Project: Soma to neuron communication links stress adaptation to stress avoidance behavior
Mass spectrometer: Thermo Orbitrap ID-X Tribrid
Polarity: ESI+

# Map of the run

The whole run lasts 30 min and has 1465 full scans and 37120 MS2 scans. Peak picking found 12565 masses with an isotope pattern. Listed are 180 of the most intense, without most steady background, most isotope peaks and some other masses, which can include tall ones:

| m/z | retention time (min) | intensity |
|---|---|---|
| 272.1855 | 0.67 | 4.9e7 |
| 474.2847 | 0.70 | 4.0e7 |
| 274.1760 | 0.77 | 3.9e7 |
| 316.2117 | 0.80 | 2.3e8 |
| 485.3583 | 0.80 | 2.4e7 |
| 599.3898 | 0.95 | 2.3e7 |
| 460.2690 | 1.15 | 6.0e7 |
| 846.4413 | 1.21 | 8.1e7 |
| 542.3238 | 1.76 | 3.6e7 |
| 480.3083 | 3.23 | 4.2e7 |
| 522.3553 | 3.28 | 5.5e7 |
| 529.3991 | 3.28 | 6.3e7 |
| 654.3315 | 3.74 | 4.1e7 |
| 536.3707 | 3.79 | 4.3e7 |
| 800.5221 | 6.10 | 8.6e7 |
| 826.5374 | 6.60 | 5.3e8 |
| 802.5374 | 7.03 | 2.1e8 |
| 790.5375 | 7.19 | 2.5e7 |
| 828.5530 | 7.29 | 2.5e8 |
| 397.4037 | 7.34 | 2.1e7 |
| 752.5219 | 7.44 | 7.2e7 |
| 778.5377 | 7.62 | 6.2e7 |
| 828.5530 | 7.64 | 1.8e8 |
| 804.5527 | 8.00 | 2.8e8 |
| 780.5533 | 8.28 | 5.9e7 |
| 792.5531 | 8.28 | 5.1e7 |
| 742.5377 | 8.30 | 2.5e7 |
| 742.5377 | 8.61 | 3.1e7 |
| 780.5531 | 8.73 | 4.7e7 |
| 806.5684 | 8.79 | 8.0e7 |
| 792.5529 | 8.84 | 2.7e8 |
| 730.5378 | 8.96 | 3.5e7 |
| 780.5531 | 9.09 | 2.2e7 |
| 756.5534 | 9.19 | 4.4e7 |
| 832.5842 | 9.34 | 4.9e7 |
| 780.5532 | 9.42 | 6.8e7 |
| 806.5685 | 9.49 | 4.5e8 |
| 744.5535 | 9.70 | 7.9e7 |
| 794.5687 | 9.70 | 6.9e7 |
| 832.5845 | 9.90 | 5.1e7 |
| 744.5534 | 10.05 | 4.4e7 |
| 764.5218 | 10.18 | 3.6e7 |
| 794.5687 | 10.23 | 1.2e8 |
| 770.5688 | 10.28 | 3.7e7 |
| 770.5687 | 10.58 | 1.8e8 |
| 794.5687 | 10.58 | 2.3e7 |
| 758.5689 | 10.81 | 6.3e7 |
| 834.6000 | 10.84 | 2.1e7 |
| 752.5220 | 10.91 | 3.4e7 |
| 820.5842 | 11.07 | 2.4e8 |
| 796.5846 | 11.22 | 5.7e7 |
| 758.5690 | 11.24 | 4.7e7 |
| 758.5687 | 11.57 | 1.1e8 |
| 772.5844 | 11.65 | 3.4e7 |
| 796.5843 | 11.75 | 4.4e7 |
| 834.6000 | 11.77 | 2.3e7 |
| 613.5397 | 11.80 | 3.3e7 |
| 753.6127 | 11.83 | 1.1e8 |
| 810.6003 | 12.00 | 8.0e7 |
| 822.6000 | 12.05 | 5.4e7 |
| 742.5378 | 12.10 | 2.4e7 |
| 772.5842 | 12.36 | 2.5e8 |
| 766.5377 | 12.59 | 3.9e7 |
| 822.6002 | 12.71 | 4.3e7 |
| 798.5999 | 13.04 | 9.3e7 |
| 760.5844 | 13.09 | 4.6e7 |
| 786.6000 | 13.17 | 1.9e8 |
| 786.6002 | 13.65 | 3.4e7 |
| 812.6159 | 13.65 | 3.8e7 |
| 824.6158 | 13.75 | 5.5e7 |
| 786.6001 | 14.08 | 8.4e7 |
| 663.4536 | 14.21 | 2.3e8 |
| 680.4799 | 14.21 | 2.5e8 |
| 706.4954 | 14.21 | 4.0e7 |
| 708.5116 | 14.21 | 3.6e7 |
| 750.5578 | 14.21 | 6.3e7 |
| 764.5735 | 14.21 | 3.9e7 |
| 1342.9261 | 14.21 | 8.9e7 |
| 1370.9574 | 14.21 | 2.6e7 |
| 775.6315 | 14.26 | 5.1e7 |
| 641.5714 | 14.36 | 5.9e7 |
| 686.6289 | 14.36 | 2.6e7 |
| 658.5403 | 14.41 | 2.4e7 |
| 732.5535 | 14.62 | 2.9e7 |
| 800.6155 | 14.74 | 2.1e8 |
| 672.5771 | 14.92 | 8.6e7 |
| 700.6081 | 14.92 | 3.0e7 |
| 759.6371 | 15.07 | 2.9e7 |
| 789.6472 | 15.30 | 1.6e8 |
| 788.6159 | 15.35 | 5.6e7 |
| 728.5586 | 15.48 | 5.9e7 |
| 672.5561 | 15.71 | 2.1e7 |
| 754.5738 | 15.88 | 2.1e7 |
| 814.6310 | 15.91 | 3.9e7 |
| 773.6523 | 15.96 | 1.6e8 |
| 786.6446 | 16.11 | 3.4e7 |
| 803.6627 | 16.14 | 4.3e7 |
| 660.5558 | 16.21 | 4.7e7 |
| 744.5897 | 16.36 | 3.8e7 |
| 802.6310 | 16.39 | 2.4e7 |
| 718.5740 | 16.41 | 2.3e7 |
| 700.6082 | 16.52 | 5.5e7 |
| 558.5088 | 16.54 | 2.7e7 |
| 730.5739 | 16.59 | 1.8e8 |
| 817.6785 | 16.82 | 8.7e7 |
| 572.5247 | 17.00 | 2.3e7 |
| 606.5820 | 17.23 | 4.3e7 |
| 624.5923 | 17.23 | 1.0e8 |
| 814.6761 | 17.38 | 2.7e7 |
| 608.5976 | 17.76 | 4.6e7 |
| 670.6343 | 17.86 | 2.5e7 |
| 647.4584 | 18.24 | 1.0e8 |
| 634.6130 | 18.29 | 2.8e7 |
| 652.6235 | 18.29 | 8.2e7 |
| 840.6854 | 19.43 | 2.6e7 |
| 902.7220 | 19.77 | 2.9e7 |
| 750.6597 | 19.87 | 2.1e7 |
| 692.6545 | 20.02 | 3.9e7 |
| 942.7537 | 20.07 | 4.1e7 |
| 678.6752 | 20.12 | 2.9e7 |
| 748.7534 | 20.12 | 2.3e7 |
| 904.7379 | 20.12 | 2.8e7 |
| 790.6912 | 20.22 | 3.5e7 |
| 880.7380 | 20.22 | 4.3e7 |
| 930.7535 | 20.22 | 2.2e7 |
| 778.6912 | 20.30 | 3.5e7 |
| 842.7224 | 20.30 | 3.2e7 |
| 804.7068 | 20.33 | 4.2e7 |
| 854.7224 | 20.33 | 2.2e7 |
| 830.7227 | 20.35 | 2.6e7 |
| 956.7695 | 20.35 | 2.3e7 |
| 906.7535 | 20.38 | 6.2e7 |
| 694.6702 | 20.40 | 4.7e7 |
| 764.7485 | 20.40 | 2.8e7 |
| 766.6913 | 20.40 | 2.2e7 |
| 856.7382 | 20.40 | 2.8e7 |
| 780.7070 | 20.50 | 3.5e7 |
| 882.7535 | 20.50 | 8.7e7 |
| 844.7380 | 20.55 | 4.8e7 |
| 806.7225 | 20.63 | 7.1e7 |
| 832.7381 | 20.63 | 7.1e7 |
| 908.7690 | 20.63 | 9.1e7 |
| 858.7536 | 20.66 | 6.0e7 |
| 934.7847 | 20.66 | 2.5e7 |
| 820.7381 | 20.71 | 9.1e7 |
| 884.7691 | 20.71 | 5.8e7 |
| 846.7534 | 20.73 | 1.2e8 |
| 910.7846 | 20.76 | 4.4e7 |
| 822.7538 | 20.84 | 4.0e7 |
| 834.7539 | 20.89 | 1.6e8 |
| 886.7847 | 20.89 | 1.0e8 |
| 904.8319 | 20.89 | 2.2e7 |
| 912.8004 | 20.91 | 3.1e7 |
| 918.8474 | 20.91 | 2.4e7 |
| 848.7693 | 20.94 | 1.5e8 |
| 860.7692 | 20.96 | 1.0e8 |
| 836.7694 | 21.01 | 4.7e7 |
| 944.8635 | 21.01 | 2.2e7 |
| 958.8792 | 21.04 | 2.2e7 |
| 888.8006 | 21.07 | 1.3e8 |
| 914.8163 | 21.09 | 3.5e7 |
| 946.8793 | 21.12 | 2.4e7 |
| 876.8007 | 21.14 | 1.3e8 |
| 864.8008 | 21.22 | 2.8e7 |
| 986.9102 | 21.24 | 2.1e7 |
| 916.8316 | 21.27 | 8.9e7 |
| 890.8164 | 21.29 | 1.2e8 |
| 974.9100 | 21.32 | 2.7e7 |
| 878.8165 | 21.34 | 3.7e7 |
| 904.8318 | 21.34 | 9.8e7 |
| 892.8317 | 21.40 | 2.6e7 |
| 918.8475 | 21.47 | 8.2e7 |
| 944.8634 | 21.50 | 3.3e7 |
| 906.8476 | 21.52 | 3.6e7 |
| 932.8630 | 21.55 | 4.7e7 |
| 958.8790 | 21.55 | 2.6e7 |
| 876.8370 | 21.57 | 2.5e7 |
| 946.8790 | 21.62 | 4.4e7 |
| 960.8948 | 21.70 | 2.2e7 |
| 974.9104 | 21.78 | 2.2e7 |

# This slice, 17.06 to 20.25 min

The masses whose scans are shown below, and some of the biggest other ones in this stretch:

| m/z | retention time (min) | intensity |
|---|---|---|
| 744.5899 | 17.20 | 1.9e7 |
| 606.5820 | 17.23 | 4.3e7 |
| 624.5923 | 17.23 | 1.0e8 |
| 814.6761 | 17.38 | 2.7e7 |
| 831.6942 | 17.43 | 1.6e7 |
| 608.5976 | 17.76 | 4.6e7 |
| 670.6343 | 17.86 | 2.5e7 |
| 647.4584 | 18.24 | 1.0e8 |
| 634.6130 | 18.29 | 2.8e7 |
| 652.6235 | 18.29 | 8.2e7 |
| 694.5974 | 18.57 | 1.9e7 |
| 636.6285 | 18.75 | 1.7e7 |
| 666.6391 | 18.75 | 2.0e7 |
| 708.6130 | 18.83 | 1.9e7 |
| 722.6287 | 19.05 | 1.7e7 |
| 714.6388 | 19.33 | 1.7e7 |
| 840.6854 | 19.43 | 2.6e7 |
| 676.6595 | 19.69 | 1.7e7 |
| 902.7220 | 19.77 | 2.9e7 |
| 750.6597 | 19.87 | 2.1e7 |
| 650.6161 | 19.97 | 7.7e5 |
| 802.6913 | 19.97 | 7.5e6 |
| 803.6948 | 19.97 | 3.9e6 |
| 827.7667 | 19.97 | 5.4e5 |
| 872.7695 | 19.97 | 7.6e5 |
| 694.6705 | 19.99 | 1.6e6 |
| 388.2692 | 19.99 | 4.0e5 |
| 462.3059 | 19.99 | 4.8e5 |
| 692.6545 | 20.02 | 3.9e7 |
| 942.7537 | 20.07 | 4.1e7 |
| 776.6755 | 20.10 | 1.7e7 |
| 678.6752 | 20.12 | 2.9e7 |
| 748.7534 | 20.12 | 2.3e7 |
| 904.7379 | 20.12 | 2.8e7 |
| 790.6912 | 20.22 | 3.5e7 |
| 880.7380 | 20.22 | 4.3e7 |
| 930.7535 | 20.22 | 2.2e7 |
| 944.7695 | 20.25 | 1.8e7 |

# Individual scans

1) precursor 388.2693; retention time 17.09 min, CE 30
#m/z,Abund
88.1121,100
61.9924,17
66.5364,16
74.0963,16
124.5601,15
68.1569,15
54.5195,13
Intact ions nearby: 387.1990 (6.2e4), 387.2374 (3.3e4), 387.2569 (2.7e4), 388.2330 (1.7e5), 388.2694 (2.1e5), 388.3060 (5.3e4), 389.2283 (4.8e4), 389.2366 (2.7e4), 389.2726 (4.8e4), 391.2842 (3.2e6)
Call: Best ion formula, uncertain: C20H38NO6+. This ion alone may not settle the call. Confidence 0.67. The spectrum may be mixed.
Fragment ions:
74.0963: C4H12N+
88.1121: C5H14N+

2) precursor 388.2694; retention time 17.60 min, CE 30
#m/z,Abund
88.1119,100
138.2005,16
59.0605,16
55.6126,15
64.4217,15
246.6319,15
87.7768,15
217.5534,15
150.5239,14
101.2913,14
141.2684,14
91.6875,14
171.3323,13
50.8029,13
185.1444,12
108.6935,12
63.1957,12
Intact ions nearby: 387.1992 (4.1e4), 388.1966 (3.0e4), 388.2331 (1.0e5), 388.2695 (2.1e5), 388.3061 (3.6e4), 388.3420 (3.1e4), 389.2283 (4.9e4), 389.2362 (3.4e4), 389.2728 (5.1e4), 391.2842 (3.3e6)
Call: Best ion formula, uncertain: C20H38NO6+. This ion alone may not settle the call. Much of the strong signal is not assigned to this ion. The spectrum may be mixed.

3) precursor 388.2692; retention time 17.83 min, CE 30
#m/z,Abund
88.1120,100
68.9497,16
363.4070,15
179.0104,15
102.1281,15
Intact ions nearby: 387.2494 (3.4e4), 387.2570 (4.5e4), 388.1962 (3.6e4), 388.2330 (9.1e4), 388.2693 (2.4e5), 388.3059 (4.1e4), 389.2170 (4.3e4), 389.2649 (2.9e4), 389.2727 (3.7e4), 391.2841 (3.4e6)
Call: Best ion formula, uncertain: C20H38NO6+. Confidence 0.64.
Candidates for C20H34O6 [M+NH4]+, with the chance of each:
TXB2, CCCCCC(O)C=CC1OC(O)CC(O)C1CC=CCCCC(=O)O, p=0.14
other, p=0.86
Fragment ions:
88.1120: C5H14N+
102.1281: C6H16N+

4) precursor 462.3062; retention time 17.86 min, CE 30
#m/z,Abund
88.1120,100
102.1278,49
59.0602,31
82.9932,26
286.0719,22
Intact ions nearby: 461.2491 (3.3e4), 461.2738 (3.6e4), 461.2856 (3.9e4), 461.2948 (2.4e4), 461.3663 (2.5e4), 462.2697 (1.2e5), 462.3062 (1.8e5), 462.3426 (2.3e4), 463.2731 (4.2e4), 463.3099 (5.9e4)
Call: Low-mass fragments fit 102.1278 C6H16N+, 88.1120 C5H14N+, 59.0602 C2H7N2+. The spectrum may be mixed.

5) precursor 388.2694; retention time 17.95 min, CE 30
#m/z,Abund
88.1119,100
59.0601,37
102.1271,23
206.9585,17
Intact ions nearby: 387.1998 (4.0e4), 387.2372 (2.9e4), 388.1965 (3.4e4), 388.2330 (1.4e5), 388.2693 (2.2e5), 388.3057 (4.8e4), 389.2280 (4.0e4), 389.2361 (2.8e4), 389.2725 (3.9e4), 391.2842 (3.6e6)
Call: Best ion formula, uncertain: C20H38NO6+. A better scan would help confirm this. Confidence 0.88. The spectrum may be mixed.
Fragment ions:
88.1119: C5H14N+
102.1271: C6H16N+

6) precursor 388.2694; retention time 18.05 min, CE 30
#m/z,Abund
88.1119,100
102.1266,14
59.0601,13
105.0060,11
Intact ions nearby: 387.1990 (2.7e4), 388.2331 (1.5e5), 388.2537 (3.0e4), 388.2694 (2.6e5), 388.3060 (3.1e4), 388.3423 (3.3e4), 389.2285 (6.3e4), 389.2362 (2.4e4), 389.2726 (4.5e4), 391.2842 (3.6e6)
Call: Best ion formula, uncertain: C20H38NO6+. A better scan would help confirm this. Confidence 0.88. The spectrum may be mixed.
Fragment ions:
88.1119: C5H14N+
102.1266: C6H16N+

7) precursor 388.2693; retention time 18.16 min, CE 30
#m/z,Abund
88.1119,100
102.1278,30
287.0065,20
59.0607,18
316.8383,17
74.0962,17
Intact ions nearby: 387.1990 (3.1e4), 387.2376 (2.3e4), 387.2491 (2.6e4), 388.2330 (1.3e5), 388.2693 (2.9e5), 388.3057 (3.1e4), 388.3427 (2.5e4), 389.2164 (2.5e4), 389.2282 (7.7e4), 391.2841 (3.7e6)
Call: Low-mass fragments fit 102.1278 C6H16N+, 88.1119 C5H14N+, 74.0962 C4H12N+, 59.0607 C2H7N2+. Ranked ion formulas (unconfirmed): C20H38NO6+ 0.39.

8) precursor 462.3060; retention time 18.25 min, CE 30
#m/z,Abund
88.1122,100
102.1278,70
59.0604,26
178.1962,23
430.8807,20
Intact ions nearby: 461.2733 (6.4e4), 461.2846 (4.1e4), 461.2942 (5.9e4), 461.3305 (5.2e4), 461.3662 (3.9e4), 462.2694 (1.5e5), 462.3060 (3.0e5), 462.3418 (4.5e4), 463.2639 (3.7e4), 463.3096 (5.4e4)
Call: Low-mass fragments fit 102.1278 C6H16N+, 88.1122 C5H14N+, 59.0604 C2H7N2+.

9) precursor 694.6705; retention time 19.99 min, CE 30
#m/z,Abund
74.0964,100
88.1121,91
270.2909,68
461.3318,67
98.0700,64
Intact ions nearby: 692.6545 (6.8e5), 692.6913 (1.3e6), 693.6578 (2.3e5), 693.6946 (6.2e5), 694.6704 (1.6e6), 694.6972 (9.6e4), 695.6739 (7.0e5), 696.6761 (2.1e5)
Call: Best ion formula, uncertain: C44H88NO4+. Confidence 0.82.

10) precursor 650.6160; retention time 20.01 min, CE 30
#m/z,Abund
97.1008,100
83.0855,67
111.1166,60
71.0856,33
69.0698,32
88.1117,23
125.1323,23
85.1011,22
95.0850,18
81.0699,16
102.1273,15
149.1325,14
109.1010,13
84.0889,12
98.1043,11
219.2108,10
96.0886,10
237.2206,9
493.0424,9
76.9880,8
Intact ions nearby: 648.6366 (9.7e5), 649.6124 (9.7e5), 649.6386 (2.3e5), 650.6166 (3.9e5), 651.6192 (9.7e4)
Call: Best ion formula, uncertain: C42H81O4+. The selected precursor is its M+1 isotope peak. Confidence 0.79.

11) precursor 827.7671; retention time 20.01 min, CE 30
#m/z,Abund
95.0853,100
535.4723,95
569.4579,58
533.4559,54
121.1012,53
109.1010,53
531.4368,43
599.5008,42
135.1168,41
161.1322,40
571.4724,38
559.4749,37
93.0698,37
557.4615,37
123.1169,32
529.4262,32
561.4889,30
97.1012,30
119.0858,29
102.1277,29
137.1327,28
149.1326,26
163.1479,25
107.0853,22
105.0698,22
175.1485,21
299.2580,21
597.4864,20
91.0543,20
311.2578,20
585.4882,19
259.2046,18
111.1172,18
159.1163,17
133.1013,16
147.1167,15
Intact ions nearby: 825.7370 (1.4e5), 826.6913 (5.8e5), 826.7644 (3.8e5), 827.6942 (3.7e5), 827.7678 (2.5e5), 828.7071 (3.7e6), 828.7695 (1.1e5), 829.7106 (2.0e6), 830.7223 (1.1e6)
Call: Low-mass fragments fit 163.1479 C12H19+, 161.1322 C12H17+, 159.1163 C12H15+, 149.1326 C11H17+, 147.1167 C11H15+, 135.1168 C10H15+, 133.1013 C10H13+, 123.1169 C9H15+, 121.1012 C9H13+, 109.1010 C8H13+, 107.0853 C8H11+, 105.0698 C8H9+, 102.1277 C6H16N+, 97.1012 C7H13+, 95.0853 C7H11+, 93.0698 C7H9+, 91.0543 C7H7+. The spectrum may be mixed.

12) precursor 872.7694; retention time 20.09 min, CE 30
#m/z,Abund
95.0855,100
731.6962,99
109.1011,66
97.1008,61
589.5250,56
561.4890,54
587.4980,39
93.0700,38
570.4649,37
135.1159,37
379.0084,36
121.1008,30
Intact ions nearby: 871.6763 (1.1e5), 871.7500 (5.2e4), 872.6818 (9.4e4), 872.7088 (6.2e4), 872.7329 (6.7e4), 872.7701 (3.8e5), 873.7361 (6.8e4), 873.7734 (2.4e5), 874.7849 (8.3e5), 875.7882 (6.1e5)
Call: Ion formula C55H102NO6+; adduct and structure open. Confidence 1.00.
Fragment ions:
93.0700: C7H9+
95.0855: C7H11+
97.1008: C7H13+
109.1011: C8H13+
121.1008: C9H13+
135.1159: C10H15+

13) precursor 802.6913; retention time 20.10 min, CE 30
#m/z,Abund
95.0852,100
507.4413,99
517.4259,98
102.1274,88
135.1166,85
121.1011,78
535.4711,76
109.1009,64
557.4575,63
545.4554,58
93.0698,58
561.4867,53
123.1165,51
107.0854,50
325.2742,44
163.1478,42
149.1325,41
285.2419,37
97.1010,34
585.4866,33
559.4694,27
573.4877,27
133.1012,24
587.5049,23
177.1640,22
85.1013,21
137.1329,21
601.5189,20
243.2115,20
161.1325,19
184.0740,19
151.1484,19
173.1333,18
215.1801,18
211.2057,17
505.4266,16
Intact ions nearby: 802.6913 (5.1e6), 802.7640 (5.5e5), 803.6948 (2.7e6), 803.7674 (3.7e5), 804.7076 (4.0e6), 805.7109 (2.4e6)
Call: Ion formula C50H92NO6+; adduct and structure open. Confidence 0.99.
Fragment ions:
85.1013: C6H13+
93.0698: C7H9+
95.0852: C7H11+
97.1010: C7H13+
107.0854: C8H11+
109.1009: C8H13+
121.1011: C9H13+
123.1165: C9H15+
133.1012: C10H13+
135.1166: C10H15+
137.1329: C10H17+
149.1325: C11H17+
151.1484: C11H19+
161.1325: C12H17+
163.1478: C12H19+
177.1640: C13H21+
211.2057: C14H27O+
285.2419: C17H33O3+
535.4711: C34H63O4+
545.4554: C35H61O4+
559.4694: C36H63O4+
561.4867: C36H65O4+
573.4877: C37H65O4+
585.4866: C38H65O4+
601.5189: C39H69O4+

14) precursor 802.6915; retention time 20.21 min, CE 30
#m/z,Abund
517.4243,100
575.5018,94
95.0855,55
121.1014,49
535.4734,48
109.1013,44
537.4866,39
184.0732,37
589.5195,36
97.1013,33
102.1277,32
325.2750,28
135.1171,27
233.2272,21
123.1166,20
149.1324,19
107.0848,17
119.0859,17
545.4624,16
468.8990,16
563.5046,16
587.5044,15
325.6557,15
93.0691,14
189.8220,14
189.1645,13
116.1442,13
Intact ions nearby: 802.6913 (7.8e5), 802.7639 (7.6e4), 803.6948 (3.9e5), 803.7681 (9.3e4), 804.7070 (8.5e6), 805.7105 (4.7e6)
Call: Level 4: C50H92NO6+.
Fragment ions:
93.0691: C7H9+
95.0855: C7H11+
97.1013: C7H13+
102.1277: C6H16N+
107.0848: C8H11+
109.1013: C8H13+
119.0859: C9H11+
121.1014: C9H13+
123.1166: C9H15+
135.1171: C10H15+
149.1324: C11H17+
325.2750: C23H35N+•
517.4243: C33H57O4+
537.4866: C34H65O4+
575.5018: C37H67O4+

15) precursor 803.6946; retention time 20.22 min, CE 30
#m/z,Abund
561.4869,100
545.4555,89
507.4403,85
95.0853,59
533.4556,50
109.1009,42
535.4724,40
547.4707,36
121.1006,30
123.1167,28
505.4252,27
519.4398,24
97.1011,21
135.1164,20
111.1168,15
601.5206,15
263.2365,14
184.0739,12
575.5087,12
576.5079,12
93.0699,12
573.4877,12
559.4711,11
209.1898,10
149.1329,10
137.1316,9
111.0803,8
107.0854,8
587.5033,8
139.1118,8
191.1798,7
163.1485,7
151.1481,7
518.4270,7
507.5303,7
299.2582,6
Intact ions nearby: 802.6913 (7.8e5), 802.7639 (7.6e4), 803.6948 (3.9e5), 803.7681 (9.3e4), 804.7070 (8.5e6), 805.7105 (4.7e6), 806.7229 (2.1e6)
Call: Best ion formula, uncertain: C50H92NO6+.

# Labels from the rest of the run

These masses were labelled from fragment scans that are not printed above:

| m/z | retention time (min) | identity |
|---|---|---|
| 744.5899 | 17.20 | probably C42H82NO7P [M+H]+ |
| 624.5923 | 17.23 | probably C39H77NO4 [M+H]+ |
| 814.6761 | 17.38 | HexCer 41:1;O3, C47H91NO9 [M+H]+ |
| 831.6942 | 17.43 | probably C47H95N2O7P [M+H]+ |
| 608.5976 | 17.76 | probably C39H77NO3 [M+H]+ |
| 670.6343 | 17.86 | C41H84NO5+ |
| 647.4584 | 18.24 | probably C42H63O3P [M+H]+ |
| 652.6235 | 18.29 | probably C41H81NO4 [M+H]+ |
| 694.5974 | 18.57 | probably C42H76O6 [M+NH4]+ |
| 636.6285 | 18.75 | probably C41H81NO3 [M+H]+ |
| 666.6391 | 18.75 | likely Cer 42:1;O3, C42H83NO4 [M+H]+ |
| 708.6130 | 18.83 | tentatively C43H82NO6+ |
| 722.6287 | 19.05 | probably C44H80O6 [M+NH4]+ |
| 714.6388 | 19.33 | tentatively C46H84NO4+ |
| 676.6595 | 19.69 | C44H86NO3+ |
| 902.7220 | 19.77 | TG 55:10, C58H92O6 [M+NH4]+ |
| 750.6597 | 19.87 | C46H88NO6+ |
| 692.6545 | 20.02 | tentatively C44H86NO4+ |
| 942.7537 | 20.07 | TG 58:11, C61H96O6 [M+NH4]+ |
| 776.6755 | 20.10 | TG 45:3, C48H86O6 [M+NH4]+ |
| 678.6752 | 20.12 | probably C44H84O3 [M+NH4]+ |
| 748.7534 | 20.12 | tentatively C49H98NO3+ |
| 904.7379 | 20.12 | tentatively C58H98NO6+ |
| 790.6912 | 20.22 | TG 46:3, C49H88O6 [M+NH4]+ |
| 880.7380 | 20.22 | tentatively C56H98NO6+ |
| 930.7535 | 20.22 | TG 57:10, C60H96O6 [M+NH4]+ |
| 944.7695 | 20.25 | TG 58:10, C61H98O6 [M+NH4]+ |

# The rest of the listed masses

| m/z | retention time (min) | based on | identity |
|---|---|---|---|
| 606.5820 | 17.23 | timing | probably [M+H-H2O]+ of the molecule that gives 624.5923 (C39H77NO4) |
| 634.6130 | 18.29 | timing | probably [M+H-H2O]+ of the molecule that gives 652.6235 (C41H81NO4) |
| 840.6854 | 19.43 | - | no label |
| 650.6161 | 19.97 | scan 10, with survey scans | probably an isotope peak of 649.6125 |
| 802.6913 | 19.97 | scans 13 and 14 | C50H92NO6+ |
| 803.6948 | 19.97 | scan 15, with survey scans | probably an isotope peak of 802.6913 |
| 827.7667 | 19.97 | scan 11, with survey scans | probably an isotope peak of 826.7639 |
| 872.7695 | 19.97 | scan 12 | C55H102NO6+ |
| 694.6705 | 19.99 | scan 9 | tentatively C44H88NO4+ |
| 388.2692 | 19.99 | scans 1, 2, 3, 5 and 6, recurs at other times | tentatively C20H38NO6+ (the spectrum may be mixed) (perhaps background, or a peak's tail) |
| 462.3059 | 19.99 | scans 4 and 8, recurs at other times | no label (perhaps background, or a peak's tail) |

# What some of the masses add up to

- At 17.23 min, 2 masses probably come from one molecule, C39H77NO4: 624.5923 [M+H]+ and 606.5820 [M+H-H2O]+.
- At 18.29 min, 2 masses probably come from one molecule, C41H81NO4: 652.6235 [M+H]+ and 634.6130 [M+H-H2O]+.